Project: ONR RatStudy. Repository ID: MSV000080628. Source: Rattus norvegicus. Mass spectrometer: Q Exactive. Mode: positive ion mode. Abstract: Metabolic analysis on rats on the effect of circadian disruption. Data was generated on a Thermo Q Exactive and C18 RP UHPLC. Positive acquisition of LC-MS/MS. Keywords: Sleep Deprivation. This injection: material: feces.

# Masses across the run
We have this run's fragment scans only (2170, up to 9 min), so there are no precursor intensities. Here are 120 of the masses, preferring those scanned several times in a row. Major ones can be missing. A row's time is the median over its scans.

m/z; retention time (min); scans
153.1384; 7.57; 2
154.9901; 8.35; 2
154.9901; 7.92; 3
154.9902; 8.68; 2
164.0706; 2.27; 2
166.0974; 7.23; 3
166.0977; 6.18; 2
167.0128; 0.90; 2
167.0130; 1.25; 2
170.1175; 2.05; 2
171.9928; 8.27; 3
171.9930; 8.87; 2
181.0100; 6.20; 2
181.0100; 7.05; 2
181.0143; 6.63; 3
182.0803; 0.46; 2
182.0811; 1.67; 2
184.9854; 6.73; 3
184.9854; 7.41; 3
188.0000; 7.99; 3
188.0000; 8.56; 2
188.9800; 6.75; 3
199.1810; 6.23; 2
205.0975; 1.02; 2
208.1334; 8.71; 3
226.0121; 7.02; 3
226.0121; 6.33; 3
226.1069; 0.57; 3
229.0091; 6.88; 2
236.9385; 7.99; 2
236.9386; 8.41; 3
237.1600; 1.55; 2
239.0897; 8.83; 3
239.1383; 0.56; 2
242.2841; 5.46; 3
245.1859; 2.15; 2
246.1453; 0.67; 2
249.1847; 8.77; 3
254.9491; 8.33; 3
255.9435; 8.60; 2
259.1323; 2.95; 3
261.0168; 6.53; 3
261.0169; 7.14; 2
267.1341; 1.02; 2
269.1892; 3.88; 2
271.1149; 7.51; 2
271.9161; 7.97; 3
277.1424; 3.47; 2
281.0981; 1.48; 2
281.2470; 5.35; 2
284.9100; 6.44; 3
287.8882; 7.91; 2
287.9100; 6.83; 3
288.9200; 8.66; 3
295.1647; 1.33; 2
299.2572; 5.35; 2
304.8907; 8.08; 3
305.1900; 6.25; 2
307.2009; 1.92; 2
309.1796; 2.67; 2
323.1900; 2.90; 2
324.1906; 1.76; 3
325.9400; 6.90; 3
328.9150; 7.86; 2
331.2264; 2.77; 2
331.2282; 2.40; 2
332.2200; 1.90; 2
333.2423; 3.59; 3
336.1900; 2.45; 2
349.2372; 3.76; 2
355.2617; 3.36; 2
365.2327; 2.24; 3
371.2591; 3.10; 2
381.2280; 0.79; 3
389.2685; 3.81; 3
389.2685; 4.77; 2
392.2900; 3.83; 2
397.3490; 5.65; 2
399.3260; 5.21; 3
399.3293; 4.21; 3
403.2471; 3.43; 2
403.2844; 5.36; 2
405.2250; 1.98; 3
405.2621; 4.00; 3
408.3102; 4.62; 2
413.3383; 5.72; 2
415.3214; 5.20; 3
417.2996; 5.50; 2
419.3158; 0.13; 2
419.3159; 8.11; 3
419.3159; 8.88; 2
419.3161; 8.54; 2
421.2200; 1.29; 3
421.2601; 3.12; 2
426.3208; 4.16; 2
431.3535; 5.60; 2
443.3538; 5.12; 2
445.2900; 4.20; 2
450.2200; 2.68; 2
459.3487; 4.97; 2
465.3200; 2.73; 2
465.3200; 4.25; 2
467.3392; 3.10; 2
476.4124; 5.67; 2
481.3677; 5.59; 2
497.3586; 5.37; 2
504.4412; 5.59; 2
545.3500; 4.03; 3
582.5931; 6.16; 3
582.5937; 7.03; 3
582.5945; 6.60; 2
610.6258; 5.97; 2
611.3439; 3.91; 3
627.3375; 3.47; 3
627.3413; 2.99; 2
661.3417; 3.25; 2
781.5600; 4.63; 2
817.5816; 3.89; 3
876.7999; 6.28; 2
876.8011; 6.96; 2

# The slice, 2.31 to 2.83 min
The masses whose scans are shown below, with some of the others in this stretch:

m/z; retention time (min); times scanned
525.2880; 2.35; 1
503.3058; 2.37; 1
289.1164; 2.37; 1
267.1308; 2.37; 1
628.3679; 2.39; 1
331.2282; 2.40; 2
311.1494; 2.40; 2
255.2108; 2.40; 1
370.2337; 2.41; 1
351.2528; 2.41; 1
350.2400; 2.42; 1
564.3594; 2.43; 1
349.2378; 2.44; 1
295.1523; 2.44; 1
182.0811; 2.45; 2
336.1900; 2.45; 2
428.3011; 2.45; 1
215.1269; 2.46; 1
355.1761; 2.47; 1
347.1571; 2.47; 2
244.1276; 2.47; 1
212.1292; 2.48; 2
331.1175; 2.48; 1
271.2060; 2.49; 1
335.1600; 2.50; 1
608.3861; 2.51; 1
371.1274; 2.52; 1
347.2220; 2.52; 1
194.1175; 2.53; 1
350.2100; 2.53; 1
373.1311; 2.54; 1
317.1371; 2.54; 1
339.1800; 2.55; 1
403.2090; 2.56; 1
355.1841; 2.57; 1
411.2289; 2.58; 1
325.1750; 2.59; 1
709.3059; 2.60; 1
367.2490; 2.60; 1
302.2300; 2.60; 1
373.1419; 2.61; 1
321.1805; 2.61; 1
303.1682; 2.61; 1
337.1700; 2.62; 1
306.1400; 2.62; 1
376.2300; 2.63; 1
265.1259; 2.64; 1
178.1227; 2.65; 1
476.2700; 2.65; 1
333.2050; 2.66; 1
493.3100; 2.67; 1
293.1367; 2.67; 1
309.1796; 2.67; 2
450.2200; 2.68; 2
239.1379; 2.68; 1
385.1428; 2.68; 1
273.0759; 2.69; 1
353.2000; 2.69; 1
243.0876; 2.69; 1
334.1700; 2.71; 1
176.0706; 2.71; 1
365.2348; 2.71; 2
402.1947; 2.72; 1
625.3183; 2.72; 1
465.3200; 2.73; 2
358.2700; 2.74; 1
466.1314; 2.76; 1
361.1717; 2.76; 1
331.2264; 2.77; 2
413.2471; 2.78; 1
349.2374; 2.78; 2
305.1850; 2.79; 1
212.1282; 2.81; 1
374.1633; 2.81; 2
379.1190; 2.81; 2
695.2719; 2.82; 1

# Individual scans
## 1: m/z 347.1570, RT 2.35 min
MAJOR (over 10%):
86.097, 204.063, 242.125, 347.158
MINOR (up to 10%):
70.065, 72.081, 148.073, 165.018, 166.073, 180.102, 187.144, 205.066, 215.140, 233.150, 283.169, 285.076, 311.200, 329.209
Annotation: Fragments with one fitting formula: 86.097 C5H12N+, 72.081 C4H10N+, 70.065 C4H8N+. Often a marker: 86.097 (leucine or isoleucine immonium); isomers are possible. No formula scored well. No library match.

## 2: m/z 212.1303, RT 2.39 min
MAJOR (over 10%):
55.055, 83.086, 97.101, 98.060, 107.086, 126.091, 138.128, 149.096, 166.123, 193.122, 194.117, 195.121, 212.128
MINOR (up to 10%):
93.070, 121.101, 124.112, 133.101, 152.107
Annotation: Fragments with one fitting formula: 55.055 C4H7+. No formula scored well. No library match.

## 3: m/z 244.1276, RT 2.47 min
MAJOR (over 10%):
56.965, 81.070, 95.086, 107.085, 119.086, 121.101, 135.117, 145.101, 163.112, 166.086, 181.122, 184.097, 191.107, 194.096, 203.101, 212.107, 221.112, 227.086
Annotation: Fragments with one fitting formula: 81.070 C6H9+. No formula scored well. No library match.

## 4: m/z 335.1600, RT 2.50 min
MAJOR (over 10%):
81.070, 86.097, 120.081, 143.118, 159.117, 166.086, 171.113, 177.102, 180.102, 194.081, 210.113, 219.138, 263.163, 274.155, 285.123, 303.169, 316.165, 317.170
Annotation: Fragments with one fitting formula: 159.117 C12H15+, 120.081 C8H10N+, 86.097 C5H12N+, 81.070 C6H9+. Often a marker: 120.081 (phenylalanine immonium), 86.097 (leucine or isoleucine immonium); isomers are possible. Tentative formulas, best first: C17H23N2O5+ 0.34. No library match.

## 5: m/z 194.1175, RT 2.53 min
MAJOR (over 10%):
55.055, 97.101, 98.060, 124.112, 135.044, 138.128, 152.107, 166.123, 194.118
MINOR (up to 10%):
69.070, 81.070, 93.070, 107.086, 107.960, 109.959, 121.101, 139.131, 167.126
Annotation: Composition C11H16NO2+; not identified further.
Fragment ions: 55.055 C4H7+ | 69.070 C5H9+ | 81.070 C6H9+ | 93.070 C7H9+ | 97.101 C7H13+ (loss of C4H3NO2) | 98.060 C5H8NO+ (loss of C6H8O) | 107.086 C8H11+ (loss of C3H5NO2) | 124.112 C8H14N+ (loss of C3H2O2) | 135.044 C8H7O2+ (loss of C3H9N) | 138.128 C9H16N+ (loss of C2O2) | 152.107 C9H14NO+ (loss of C2H2O) | 166.123 C10H16NO+ (loss of CO) | 194.118 C11H16NO2+ precursor

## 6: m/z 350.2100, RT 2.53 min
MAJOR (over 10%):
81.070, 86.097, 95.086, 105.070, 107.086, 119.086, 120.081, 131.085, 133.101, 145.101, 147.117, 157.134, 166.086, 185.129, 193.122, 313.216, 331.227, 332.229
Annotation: C18H28N3O4+; most likely C18H27N3O4 as [M+H]+. No structure assigned.
Fragment ions: 81.070 C6H9+ | 86.097 C5H12N+ | 95.086 C7H11+ | 105.070 C8H9+ | 107.086 C8H11+ | 119.086 C9H11+ | 120.081 C8H10N+ | 131.085 C10H11+ | 145.101 C11H13+ | 147.117 C11H15+ | 157.134 C8H17N2O+ | 166.086 C9H12NO2+ | 185.129 C9H17N2O2+ | 193.122 C12H17O2+

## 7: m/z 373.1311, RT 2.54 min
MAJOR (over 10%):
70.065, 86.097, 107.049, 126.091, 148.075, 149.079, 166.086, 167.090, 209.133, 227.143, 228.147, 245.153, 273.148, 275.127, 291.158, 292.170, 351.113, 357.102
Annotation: Fragments with one fitting formula: 86.097 C5H12N+, 70.065 C4H8N+. Tentative formulas, best first: C18H21N4O3S+ 0.11. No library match.

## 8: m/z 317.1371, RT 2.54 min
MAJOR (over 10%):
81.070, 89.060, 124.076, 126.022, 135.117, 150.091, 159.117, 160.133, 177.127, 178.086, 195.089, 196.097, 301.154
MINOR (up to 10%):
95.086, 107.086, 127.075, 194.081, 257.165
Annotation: Composition C18H21O5+; not identified further. A better scan would help confirm this. Much of the strong signal is not assigned to this ion.

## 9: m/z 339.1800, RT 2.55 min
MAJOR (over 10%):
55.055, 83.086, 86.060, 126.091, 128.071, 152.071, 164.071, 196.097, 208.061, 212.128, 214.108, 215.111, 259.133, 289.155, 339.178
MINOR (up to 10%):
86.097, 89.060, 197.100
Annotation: Fragments with one fitting formula: 89.060 C4H9O2+, 86.097 C5H12N+, 86.060 C4H8NO+, 83.086 C6H11+, 55.055 C4H7+. Tentative formulas, best first: C12H28N4O5P+ 0.28. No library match.

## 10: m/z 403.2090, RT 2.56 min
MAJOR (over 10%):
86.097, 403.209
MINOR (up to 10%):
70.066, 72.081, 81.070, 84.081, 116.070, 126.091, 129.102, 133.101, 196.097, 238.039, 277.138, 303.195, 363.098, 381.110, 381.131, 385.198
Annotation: Losses from the precursor: H2O to 385.198. Fragments with one fitting formula: 116.070 C5H10NO2+, 86.097 C5H12N+, 84.081 C5H10N+, 81.070 C6H9+, 72.081 C4H10N+, 70.066 C4H8N+. Often a marker: 86.097 (leucine or isoleucine immonium), 84.081 (lysine or pipecolate immonium), 70.066 (proline immonium); isomers are possible. Tentative formulas, best first: C18H31N2O8+ 0.14. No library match.

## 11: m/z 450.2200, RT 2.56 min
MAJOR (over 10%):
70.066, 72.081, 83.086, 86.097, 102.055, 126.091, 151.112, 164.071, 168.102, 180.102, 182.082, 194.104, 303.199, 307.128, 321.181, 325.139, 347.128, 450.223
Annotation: Fragments with one fitting formula: 102.055 C4H8NO2+, 86.097 C5H12N+, 83.086 C6H11+, 72.081 C4H10N+, 70.066 C4H8N+. Often a marker: 86.097 (leucine or isoleucine immonium), 70.066 (proline immonium); isomers are possible. No formula scored well. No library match.

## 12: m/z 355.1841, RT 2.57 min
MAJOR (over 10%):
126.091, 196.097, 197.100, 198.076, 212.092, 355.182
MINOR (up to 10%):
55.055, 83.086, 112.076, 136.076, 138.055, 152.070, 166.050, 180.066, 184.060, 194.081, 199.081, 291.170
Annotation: Fragments with one fitting formula: 83.086 C6H11+. Tentative formulas, best first: C17H27N2O6+ 0.34. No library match.

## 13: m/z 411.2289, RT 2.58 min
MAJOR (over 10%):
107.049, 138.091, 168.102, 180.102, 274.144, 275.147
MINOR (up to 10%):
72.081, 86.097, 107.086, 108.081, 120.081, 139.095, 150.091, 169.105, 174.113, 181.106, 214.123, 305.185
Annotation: C24H31N2O4+; most likely C24H30N2O4 as [M+H]+. No structure assigned. A better scan would help confirm this.
Fragment ions: 86.097 C5H12N+ | 107.049 C7H7O+ | 108.081 C7H10N+ | 138.091 C8H12NO+ | 168.102 C9H14NO2+ | 180.102 C10H14NO2+ | 214.123 C14H16NO+ | 274.144 C16H20NO3+ | 305.185 C17H25N2O3+

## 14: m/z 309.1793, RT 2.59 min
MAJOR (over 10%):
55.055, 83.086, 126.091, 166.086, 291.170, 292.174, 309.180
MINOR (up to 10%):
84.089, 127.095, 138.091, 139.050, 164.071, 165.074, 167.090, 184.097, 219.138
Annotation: Best ion formula, uncertain: C14H26N2NaO4+. The call may need more than this one scan.
Fragment ions: 55.055 C4H7+ | 83.086 C6H11+ | 126.091 C7H12NO+ | 166.086 C9H12NO2+ | 219.138 C14H19O2+ | 291.170 C14H24N2NaO3+ (loss of H2O) | 309.180 C14H26N2NaO4+ precursor

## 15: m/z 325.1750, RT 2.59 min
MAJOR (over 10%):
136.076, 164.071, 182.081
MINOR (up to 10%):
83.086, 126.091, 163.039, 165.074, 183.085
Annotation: Best ion formula, uncertain: C16H25N2O5+. The call may need more than this one scan.
Fragment ions: 126.091 C7H12NO+ | 136.076 C8H10NO+ | 163.039 C9H7O3+ | 164.071 C9H10NO2+ | 182.081 C9H12NO3+

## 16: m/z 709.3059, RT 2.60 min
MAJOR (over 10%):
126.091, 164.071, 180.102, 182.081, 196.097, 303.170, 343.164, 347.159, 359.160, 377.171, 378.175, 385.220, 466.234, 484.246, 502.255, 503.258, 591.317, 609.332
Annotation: No formula scored well. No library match.

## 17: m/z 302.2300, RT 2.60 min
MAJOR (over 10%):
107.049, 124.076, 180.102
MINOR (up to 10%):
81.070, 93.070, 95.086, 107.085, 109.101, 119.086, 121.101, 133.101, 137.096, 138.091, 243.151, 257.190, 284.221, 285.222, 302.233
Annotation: C16H32NO4+; most likely C16H31NO4 as [M+H]+. No structure assigned. Much of the strong signal is not assigned to this ion.

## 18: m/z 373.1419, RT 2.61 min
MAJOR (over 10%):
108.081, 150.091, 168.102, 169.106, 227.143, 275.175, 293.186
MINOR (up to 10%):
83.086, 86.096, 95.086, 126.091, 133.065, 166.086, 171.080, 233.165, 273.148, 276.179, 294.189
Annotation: Losses from the precursor: SO3 to 293.186. Fragments with one fitting formula: 108.081 C7H10N+. Tentative formulas, best first: C16H25N2O6S+ 0.11. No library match.

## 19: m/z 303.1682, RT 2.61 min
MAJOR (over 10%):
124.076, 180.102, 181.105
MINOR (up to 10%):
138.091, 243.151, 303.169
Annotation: Best ion formula, uncertain: C17H23N2O3+.
Fragment ions: 124.076 C7H10NO+ | 180.102 C10H14NO2+ | 303.169 C17H23N2O3+ precursor

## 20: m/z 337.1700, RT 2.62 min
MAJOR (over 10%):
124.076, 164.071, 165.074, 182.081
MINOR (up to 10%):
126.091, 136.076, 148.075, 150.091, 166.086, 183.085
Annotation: Tentative formulas, best first: C12H25N4O7+ 0.12. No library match.

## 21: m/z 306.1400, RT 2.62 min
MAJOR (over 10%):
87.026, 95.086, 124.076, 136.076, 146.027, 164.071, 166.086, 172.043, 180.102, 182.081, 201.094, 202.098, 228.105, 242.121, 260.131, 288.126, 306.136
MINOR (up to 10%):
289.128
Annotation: Fragments with one fitting formula: 95.086 C7H11+. No formula scored well. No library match.

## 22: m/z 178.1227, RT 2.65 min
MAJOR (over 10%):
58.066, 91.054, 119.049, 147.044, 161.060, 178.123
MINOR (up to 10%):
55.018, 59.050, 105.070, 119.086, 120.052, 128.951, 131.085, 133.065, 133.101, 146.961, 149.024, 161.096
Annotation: Composition C11H16NO+; not identified further.
Fragment ions: 55.018 C3H3O+ | 58.066 C3H8N+ | 59.050 C3H7O+ | 91.054 C7H7+ (loss of C4H9NO) | 105.070 C8H9+ (loss of C3H7NO) | 119.049 C8H7O+ (loss of C3H9N) | 119.086 C9H11+ (loss of C2H5NO) | 131.085 C10H11+ (loss of CH5NO) | 133.065 C9H9O+ (loss of C2H7N) | 161.096 C11H13O+ (loss of NH3) | 178.123 C11H16NO+ precursor
Candidates for C11H16NO [M]+, with the chance of each: (2-formylphenyl)methyl-trimethylazanium, C[N+](C)(C)Cc1ccccc1C=O: 0.16 | trimethyl(phenacyl)azanium, C[N+](C)(C)CC(=O)c1ccccc1: 0.09 | (3-formylphenyl)methyl-trimethylazanium, C[N+](C)(C)Cc1cccc(C=O)c1: 0.06 | something else: 0.69

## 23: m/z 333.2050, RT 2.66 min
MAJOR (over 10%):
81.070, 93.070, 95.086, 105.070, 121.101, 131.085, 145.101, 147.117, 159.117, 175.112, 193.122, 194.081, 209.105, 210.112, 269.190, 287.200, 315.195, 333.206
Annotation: Losses from the precursor: H2O to 315.195, CH2O2 to 287.200, CH2O2 + H2O to 269.190. Fragments with one fitting formula: 159.117 C12H15+, 147.117 C11H15+, 145.101 C11H13+, 131.085 C10H11+, 105.070 C8H9+, 95.086 C7H11+, 93.070 C7H9+, 81.070 C6H9+. No formula scored well. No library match.

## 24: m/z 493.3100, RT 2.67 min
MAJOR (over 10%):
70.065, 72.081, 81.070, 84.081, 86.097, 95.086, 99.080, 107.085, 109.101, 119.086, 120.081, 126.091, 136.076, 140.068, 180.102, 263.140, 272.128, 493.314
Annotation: Fragments with one fitting formula: 120.081 C8H10N+, 119.086 C9H11+, 109.101 C8H13+, 107.085 C8H11+, 95.086 C7H11+, 86.097 C5H12N+, 84.081 C5H10N+, 81.070 C6H9+, 72.081 C4H10N+, 70.065 C4H8N+. Often a marker: 120.081 (phenylalanine immonium), 86.097 (leucine or isoleucine immonium), 84.081 (lysine or pipecolate immonium); isomers are possible. Tentative formulas, best first: C27H45N2O4S+ 0.25. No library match.

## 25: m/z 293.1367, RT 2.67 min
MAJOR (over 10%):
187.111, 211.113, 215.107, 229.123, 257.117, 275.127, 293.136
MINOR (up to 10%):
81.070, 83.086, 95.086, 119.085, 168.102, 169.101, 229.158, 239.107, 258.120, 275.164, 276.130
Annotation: Losses from the precursor: H2O to 275.127, 2 H2O to 257.117, 3 H2O to 239.107. Fragments with one fitting formula: 169.101 C13H13+, 119.085 C9H11+, 95.086 C7H11+, 83.086 C6H11+, 81.070 C6H9+. No formula scored well. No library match.

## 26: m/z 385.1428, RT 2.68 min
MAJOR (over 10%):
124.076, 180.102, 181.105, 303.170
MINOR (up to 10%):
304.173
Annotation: Tentative formulas, best first: C17H25N2O6S+ 0.18. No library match.

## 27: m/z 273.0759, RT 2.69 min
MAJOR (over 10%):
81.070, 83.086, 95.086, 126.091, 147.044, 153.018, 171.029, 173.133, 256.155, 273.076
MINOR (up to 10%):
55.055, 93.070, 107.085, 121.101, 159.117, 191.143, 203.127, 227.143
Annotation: [M+H]+ of C15H12O5; a weak lead is Naringenin chalcone, O=C(C=Cc1ccc(O)cc1)c1c(O)cc(O)cc1O or something close to it.
Fragment ions: 55.055 C4H7+ | 93.070 C7H9+ | 147.044 C9H7O2+ | 153.018 C7H5O4+ | 171.029 C7H7O5+ | 273.076 C15H13O5+ precursor
Candidates for C15H12O5 [M+H]+, with the chance of each: Naringenin chalcone, O=C(C=Cc1ccc(O)cc1)c1c(O)cc(O)cc1O: 0.36 | something else: 0.64

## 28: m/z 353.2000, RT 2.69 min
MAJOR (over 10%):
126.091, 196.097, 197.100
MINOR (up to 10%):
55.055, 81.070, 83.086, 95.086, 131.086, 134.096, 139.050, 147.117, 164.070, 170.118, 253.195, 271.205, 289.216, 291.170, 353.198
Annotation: Fragments with one fitting formula: 134.096 C9H12N+, 83.086 C6H11+. No formula scored well. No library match.

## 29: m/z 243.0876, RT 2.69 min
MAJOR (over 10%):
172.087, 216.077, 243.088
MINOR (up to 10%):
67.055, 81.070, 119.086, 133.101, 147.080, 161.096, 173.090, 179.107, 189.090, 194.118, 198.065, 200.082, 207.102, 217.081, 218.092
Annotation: [M+H]+ of C12H10N4O2, probably lumichrome, Cc1cc2nc3[nH]c(=O)[nH]c(=O)c3nc2cc1C. Likely class: Pteridines and derivatives.
Fragment ions: 67.055 C5H7+ | 119.086 C9H11+ | 147.080 C10H11O+ (loss of C2N4O) | 172.087 C10H10N3+ (loss of C2HNO2) | 189.090 C10H11N3O+• | 198.065 C11H8N3O+ (loss of CH3NO) | 200.082 C11H10N3O+ (loss of HNCO) | 216.077 C11H10N3O2+ (loss of HCN) | 243.088 C12H11N4O2+ precursor
Candidates for C12H10N4O2 [M+H]+, with the chance of each: lumichrome, Cc1cc2nc3[nH]c(=O)[nH]c(=O)c3nc2cc1C: 0.77 | 8,9-dimethyl-1H-pyrimido[5,4-c]cinnoline-2,4-dione, Cc1cc2nnc3c(=O)[nH]c(=O)[nH]c3c2cc1C: 0.05 | something else: 0.18

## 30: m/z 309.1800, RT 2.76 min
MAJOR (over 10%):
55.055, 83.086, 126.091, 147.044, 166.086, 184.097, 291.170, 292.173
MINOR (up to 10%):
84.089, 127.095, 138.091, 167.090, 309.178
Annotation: Best ion formula, uncertain: C19H26NaO2+. Another ion of the same compound would help confirm this. Much of the strong signal is not assigned to this ion.

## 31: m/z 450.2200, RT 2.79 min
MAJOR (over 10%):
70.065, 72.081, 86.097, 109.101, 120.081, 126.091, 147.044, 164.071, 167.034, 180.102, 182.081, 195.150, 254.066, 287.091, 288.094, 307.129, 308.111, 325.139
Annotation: Best ion formula, uncertain: C22H32N3O7+. A better scan would help confirm this.
Fragment ions: 70.065 C4H8N+ | 72.081 C4H10N+ | 86.097 C5H12N+ | 109.101 C8H13+ | 120.081 C8H10N+ | 126.091 C7H12NO+ | 147.044 C9H7O2+ | 164.071 C9H10NO2+ | 167.034 C8H7O4+ | 180.102 C10H14NO2+ | 182.081 C9H12NO3+ | 195.150 C11H19N2O+ | 254.066 C11H12NO6+ | 287.091 C16H15O5+ | 307.129 C15H19N2O5+ | 308.111 C15H18NO6+ | 325.139 C15H21N2O6+

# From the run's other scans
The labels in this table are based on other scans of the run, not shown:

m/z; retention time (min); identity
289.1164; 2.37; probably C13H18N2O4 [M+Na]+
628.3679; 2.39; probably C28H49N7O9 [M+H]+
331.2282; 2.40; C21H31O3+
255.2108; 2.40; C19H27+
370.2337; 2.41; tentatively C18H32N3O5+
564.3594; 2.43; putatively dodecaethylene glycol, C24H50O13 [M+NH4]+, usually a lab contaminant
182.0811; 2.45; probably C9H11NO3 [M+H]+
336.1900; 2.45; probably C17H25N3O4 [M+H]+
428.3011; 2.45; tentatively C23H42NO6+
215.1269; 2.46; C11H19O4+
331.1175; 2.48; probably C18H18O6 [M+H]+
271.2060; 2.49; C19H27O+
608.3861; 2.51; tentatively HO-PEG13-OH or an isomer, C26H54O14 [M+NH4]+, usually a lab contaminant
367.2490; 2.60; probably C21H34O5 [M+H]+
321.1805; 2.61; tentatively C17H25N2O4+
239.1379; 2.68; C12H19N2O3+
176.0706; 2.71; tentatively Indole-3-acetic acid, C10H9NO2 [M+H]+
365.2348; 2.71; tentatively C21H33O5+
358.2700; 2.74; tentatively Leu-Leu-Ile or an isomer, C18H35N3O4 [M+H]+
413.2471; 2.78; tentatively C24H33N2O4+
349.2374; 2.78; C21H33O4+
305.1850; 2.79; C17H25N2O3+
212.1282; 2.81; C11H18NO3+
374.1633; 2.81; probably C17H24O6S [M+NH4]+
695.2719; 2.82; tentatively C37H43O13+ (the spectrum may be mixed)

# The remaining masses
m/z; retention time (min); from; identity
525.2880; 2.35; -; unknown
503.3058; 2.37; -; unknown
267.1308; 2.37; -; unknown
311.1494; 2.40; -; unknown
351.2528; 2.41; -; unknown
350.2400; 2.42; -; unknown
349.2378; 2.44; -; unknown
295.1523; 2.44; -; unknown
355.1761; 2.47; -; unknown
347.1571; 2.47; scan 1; unknown
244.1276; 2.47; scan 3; unknown
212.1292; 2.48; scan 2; unknown
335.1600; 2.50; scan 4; unknown
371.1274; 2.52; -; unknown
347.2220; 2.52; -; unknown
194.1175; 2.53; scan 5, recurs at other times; C11H16NO2+ (perhaps background, or a peak's tail)
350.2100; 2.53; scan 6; probably C18H27N3O4 [M+H]+
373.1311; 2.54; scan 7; unknown
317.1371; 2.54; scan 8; probably C18H21O5+ (the spectrum may be mixed)
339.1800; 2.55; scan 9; unknown
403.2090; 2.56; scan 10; unknown
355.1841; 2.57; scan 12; unknown
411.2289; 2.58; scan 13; probably C24H30N2O4 [M+H]+
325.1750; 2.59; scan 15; tentatively C16H25N2O5+
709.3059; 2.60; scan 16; unknown
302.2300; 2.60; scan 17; probably C16H31NO4 [M+H]+ (the spectrum may be mixed)
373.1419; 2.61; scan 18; unknown
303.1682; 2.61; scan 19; tentatively C17H23N2O3+
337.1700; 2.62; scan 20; unknown
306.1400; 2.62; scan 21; unknown
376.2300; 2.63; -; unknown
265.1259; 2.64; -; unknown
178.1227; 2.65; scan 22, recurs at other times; C11H16NO+ (perhaps background, or a peak's tail)
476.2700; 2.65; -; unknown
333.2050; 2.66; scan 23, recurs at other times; unknown (perhaps background, or a peak's tail)
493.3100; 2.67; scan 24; unknown
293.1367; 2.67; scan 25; unknown
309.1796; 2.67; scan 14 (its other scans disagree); tentatively C14H26N2NaO4+
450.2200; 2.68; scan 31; tentatively C22H32N3O7+
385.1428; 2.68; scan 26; unknown
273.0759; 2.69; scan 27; tentatively Naringenin chalcone or an isomer, C15H12O5 [M+H]+
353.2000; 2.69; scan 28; unknown
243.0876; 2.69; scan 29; likely lumichrome, C12H10N4O2 [M+H]+
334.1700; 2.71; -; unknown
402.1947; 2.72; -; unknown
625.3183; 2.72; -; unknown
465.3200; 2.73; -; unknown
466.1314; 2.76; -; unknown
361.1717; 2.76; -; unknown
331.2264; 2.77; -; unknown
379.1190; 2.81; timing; probably [M+Na]+ of the molecule that gives 374.1633 (C17H24O6S)

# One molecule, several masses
- At 2.81 min, 2 masses probably come from one molecule, C17H24O6S: 374.1633 [M+NH4]+ and 379.1190 [M+Na]+.